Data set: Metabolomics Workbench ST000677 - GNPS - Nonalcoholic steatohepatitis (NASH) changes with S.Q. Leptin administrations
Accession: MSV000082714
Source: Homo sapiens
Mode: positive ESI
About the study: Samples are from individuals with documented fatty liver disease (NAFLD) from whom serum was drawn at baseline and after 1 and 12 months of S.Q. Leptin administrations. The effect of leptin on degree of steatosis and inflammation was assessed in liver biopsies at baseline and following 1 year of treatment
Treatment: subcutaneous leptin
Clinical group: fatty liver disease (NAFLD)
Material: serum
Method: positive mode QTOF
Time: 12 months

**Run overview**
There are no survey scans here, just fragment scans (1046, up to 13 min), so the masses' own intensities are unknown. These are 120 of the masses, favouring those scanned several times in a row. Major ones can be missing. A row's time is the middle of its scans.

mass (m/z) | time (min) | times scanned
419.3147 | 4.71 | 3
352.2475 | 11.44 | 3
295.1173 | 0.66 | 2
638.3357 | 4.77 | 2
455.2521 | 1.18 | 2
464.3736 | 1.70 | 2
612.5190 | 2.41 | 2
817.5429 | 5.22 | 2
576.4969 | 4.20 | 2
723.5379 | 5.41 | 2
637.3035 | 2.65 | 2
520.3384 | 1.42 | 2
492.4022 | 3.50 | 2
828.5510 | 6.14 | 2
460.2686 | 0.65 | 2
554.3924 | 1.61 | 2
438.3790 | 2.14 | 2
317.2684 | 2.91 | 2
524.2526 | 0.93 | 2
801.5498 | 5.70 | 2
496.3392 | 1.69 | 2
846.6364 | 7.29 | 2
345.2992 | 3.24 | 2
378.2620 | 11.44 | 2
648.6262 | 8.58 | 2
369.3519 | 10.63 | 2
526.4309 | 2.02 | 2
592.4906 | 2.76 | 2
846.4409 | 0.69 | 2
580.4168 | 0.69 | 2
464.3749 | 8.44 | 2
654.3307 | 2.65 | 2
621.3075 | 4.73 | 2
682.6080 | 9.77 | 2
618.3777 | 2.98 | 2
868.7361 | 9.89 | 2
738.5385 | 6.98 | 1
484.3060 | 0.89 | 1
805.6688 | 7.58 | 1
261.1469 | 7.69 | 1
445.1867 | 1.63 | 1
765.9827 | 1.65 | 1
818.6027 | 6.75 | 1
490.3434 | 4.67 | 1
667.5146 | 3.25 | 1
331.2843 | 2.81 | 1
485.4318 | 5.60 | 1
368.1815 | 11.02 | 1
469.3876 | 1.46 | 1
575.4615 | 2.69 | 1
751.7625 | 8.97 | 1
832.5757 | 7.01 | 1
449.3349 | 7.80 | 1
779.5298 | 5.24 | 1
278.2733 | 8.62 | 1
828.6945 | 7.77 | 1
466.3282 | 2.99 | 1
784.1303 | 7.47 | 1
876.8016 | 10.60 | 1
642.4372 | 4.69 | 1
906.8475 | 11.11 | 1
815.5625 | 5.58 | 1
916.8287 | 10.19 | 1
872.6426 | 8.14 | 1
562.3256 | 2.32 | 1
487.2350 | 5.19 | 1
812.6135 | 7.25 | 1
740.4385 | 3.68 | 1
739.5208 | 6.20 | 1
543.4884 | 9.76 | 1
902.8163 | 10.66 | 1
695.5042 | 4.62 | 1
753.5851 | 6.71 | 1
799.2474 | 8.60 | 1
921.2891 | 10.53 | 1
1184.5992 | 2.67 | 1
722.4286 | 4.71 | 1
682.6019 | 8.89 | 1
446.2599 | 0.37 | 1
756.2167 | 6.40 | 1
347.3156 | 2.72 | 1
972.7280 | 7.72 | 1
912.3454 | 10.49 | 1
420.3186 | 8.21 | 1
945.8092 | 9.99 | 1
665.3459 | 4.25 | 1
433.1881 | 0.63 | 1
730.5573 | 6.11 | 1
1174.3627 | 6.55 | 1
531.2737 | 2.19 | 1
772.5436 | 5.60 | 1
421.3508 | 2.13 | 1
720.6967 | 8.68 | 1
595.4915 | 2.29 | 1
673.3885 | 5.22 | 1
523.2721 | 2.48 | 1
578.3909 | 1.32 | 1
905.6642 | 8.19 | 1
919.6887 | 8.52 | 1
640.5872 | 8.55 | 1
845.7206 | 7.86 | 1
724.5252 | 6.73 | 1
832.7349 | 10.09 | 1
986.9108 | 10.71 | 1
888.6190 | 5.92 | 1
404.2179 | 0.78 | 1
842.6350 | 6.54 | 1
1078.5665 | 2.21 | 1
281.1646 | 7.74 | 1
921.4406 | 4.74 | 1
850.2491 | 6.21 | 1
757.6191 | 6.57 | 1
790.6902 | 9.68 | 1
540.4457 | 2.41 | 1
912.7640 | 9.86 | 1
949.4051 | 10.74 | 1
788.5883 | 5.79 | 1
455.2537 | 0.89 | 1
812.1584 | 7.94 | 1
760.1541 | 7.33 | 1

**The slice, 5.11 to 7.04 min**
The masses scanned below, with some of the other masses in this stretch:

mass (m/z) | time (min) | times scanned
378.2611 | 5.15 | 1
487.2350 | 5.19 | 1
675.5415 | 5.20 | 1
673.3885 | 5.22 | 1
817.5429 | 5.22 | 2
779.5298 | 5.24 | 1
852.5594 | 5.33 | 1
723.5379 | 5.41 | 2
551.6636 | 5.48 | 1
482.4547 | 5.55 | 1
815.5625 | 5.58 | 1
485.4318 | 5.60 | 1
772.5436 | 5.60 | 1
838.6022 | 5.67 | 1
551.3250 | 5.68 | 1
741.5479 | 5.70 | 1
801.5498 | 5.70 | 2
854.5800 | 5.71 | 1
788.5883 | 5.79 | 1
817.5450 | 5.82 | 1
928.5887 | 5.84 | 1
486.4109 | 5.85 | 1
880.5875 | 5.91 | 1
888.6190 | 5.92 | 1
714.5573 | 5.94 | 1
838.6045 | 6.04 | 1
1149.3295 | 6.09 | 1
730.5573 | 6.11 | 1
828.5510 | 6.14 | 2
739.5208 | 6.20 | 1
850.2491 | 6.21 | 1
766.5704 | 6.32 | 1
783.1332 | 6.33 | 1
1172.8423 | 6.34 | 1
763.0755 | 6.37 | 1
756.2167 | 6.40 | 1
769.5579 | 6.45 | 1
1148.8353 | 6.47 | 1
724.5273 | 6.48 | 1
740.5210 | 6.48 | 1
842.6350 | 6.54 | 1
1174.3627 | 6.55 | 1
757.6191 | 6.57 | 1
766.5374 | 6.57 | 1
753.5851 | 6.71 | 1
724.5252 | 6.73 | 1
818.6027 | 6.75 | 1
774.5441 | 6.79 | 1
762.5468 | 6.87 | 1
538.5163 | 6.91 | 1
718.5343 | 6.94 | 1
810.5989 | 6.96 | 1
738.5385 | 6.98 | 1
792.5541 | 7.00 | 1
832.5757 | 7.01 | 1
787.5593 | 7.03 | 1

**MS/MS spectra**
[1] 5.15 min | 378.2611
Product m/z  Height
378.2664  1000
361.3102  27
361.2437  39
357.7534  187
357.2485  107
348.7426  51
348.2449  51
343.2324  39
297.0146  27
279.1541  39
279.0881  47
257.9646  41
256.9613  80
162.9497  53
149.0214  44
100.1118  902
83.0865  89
Ion C22H36NO4+, likely [M+H]+ of C22H35NO4; structure open. Class: Benzene and substituted derivatives.
Possible structures for C22H35NO4 [M+H]+ (probability): CCCCCCCCOC(=O)c1ccccc1C(=O)OCCN(CC)CC, p=0.17; not listed, p=0.83
Assigned peaks: 378.2664 = C22H36NO4+ precursor; 100.1118 = C6H14N+; 83.0865 = C6H11+

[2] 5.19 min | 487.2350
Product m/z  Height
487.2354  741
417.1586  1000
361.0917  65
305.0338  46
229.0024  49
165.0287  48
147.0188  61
Ion C24H41O6P2+, likely [M+H]+ of C24H40O6P2; structure open.
Possible structures for C24H40O6P2 [M+H]+ (probability): CC(C)(C)COP1OCC2(CO1)COP(Oc1ccc(C(C)(C)C)cc1C(C)(C)C)OC2 (in silico), p=0.20; not listed, p=0.80
Assigned peaks: 487.2354 = C24H41O6P2+ precursor; 417.1586 = C19H31O6P2+ (C5H10 lost); 305.0338 = C11H15O6P2+ (C13H26 lost); 229.0024 = C5H11O6P2+

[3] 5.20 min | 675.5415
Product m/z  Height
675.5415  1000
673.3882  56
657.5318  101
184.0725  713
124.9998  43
SM 32:1;O2, C37H75N2O6P, [M+H]+; sphingomyelin by its class-specific fragments.
Assigned peaks: 675.5415 = C37H76N2O6P+ precursor; 657.5318 = C37H74N2O5P+ (H2O lost); 184.0725 = C5H15NO4P+; 124.9998 = C2H6O4P+

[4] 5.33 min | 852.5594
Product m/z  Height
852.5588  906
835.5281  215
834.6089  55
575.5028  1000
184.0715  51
phosphatidylinositol; PI 34:2; C43H79O13P; [M+NH4]+.
Assigned peaks: 852.5588 = C43H83NO13P+ precursor; 835.5281 = C43H80O13P+ (NH3 lost); 575.5028 = C37H67O4+

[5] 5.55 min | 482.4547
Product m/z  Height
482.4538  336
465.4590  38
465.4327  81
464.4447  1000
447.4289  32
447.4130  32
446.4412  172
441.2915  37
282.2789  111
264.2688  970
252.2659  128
Fragments are those of a ceramide. Mass fits Cer 18:1;O2/12:0, C30H59NO3, as [M+H]+. Double-bond positions are not determined.
Assigned peaks: 482.4538 = C30H60NO3+ precursor; 465.4327 = C30H57O3+ (NH3 lost); 464.4447 = C30H58NO2+ (H2O lost); 282.2789 = C18H36NO+; 264.2688 = C18H34N+

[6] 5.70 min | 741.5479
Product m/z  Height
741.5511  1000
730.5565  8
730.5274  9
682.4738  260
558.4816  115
Ion C39H79N2NaO7P+, likely [M+Na]+ of C39H79N2O7P; structure open. Class: Sphingolipids.
Assigned peaks: 741.5511 = C39H79N2NaO7P+ precursor; 682.4738 = C36H70NNaO7P+ (C3H9N lost)

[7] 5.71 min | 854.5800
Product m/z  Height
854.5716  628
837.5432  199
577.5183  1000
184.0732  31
Ion C43H85NO13P+, likely [M+NH4]+ of C43H81O13P; structure open. Class: Glycerophospholipids.
Assigned peaks: 854.5716 = C43H85NO13P+ precursor; 837.5432 = C43H82O13P+ (NH3 lost); 577.5183 = C37H69O4+

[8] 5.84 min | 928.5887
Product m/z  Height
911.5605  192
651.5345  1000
PI 40:6, C49H83O13P, [M+NH4]+; phosphatidylinositol by its class-specific fragments.
Assigned peaks: 911.5605 = C49H84O13P+ (NH3 lost)

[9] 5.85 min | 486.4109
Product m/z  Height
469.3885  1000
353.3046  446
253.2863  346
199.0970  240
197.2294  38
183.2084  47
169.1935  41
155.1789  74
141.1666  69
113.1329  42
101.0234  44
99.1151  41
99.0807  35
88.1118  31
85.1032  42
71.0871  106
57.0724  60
Ion C28H56NO5+, likely [M+NH4]+ of C28H52O5; structure open.
Assigned peaks: 469.3885 = C28H53O5+ (NH3 lost); 353.3046 = C22H41O3+ (C6H15NO2 lost); 199.0970 = C10H15O4+; 155.1789 = C11H23+; 113.1329 = C8H17+; 101.0234 = C4H5O3+

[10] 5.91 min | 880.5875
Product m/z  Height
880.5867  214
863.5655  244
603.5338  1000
Lipid: PI 36:2 (C45H83O13P, [M+NH4]+).
Assigned peaks: 880.5867 = C45H87NO13P+ precursor; 863.5655 = C45H84O13P+ (NH3 lost); 603.5338 = C39H71O4+

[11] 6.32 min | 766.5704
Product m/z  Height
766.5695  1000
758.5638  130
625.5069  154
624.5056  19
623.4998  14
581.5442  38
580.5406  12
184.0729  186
Lipid: PC O-36:5 (C44H80NO7P, [M+H]+).
Assigned peaks: 766.5695 = C44H81NO7P+ precursor; 184.0729 = C5H15NO4P+

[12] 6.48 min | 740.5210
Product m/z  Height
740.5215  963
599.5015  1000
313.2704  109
Composition C41H75NO8P+; not identified further. Class: Glycerophospholipids.
Assigned peaks: 740.5215 = C41H75NO8P+ precursor; 599.5015 = C39H67O4+ (C2H8NO4P lost)

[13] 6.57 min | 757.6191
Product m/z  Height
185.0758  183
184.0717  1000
Composition C43H86N2O6P+; not identified further.

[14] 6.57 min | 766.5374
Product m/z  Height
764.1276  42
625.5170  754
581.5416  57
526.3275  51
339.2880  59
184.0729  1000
Composition C43H77NO8P+; not identified further. Class: Glycerophospholipids.
Assigned peaks: 526.3275 = C28H49NO6P+; 339.2880 = C21H39O3+; 184.0729 = C5H15NO4P+

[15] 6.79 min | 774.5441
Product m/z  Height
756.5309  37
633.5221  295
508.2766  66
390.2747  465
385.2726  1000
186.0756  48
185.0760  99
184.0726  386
Composition C45H77NO7P+; not identified further. Class: Glycerophospholipids.
Assigned peaks: 390.2747 = C20H41NO4P+; 184.0726 = C5H15NO4P+

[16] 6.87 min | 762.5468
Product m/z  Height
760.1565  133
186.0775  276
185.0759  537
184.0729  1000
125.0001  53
Tentative composition C44H77NO7P+. Class: Glycerophospholipids.
Assigned peaks: 184.0729 = C5H15NO4P+; 125.0001 = C2H6O4P+

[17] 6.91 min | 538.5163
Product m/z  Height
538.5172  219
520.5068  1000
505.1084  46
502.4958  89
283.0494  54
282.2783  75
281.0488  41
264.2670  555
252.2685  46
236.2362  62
Level 3: Cer 18:1;O2/16:0 | C34H67NO3 | [M+H]+.
Assigned peaks: 538.5172 = C34H68NO3+ precursor; 520.5068 = C34H66NO2+ (H2O lost); 502.4958 = C34H64NO+ (2 H2O lost); 282.2783 = C18H36NO+; 264.2670 = C18H34N+; 252.2685 = C17H34N+; 236.2362 = C16H30N+

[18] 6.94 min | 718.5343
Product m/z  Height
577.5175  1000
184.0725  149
Composition C39H77NO8P+; not identified further. Class: Glycerophospholipids.
Assigned peaks: 577.5175 = C37H69O4+ (C2H8NO4P lost); 184.0725 = C5H15NO4P+

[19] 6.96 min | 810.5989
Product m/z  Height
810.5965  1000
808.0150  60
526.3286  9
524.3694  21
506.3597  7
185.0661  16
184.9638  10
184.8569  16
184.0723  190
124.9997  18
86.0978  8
Fragments are those of a phosphatidylcholine. Mass fits PC 38:4, C46H84NO8P, as [M+H]+. Only the total of carbons and double bonds is known.
Assigned peaks: 810.5965 = C46H85NO8P+ precursor; 526.3286 = C28H49NO6P+; 524.3694 = C26H55NO7P+; 184.0723 = C5H15NO4P+; 124.9997 = C2H6O4P+

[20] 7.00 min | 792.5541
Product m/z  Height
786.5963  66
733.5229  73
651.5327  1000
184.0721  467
Composition C45H79NO8P+; not identified further. Class: Glycerophospholipids.
Assigned peaks: 651.5327 = C43H71O4+ (C2H8NO4P lost); 184.0721 = C5H15NO4P+

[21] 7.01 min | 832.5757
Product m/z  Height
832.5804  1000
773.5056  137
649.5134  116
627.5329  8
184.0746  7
Comes out with scan 19, and the two masses fit one molecule, C46H84NO8P, as [M+H]+ there and [M+Na]+ here. That would make the ion C46H84NNaO8P+.
Assigned peaks: 832.5804 = C46H84NNaO8P+ precursor; 773.5056 = C43H75NaO8P+ (C3H9N lost)

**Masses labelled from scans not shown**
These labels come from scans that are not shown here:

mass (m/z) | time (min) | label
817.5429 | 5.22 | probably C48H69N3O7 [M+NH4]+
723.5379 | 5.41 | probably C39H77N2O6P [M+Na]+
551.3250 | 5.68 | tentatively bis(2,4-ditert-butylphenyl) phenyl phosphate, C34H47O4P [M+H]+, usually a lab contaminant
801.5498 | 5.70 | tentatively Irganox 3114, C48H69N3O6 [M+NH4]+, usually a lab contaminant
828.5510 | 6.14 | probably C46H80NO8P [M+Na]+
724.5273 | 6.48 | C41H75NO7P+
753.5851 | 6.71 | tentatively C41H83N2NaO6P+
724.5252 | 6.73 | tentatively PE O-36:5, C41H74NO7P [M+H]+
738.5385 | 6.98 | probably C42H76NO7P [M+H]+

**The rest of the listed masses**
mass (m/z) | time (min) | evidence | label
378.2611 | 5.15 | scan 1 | probably C22H35NO4 [M+H]+
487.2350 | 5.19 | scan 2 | probably C24H40O6P2 [M+H]+
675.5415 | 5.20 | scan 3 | SM 32:1;O2, C37H75N2O6P [M+H]+
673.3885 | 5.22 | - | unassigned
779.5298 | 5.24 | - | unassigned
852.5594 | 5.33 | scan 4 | PI 34:2, C43H79O13P [M+NH4]+
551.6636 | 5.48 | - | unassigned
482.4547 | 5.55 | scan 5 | Cer 18:1;O2/12:0, C30H59NO3 [M+H]+
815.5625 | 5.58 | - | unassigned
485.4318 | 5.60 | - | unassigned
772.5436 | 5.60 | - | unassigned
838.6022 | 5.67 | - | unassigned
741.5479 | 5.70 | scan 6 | probably C39H79N2O7P [M+Na]+
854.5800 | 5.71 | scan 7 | probably C43H81O13P [M+NH4]+
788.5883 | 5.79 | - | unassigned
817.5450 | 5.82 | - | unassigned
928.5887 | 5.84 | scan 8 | PI 40:6, C49H83O13P [M+NH4]+
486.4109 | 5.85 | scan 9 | probably C28H52O5 [M+NH4]+
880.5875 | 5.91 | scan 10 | PI 36:2, C45H83O13P [M+NH4]+
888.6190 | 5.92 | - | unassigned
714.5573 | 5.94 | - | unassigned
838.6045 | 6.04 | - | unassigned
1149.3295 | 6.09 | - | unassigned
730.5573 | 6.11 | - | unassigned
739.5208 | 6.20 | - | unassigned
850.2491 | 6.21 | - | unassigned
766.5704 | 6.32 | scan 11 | PC O-36:5, C44H80NO7P [M+H]+
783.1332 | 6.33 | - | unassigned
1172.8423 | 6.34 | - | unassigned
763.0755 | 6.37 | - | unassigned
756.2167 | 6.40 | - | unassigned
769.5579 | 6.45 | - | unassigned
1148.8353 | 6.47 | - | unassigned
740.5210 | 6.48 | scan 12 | C41H75NO8P+
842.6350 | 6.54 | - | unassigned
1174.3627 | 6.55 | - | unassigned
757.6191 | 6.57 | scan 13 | probably C43H86N2O6P+
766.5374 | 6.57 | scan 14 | C43H77NO8P+
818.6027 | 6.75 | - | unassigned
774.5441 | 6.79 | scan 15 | C45H77NO7P+
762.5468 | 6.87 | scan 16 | tentatively C44H77NO7P+
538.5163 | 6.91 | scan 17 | Cer 18:1;O2/16:0, C34H67NO3 [M+H]+
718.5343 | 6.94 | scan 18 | C39H77NO8P+
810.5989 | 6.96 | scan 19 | PC 38:4, C46H84NO8P [M+H]+
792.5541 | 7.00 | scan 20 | C45H79NO8P+
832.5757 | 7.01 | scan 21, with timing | probably [M+Na]+ of the molecule that gives 810.5989 (PC 38:4)
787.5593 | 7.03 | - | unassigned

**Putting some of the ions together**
- At 6.96 min, 2 masses probably come from one molecule, PC 38:4 (C46H84NO8P): 810.5989 [M+H]+ and 832.5757 [M+Na]+.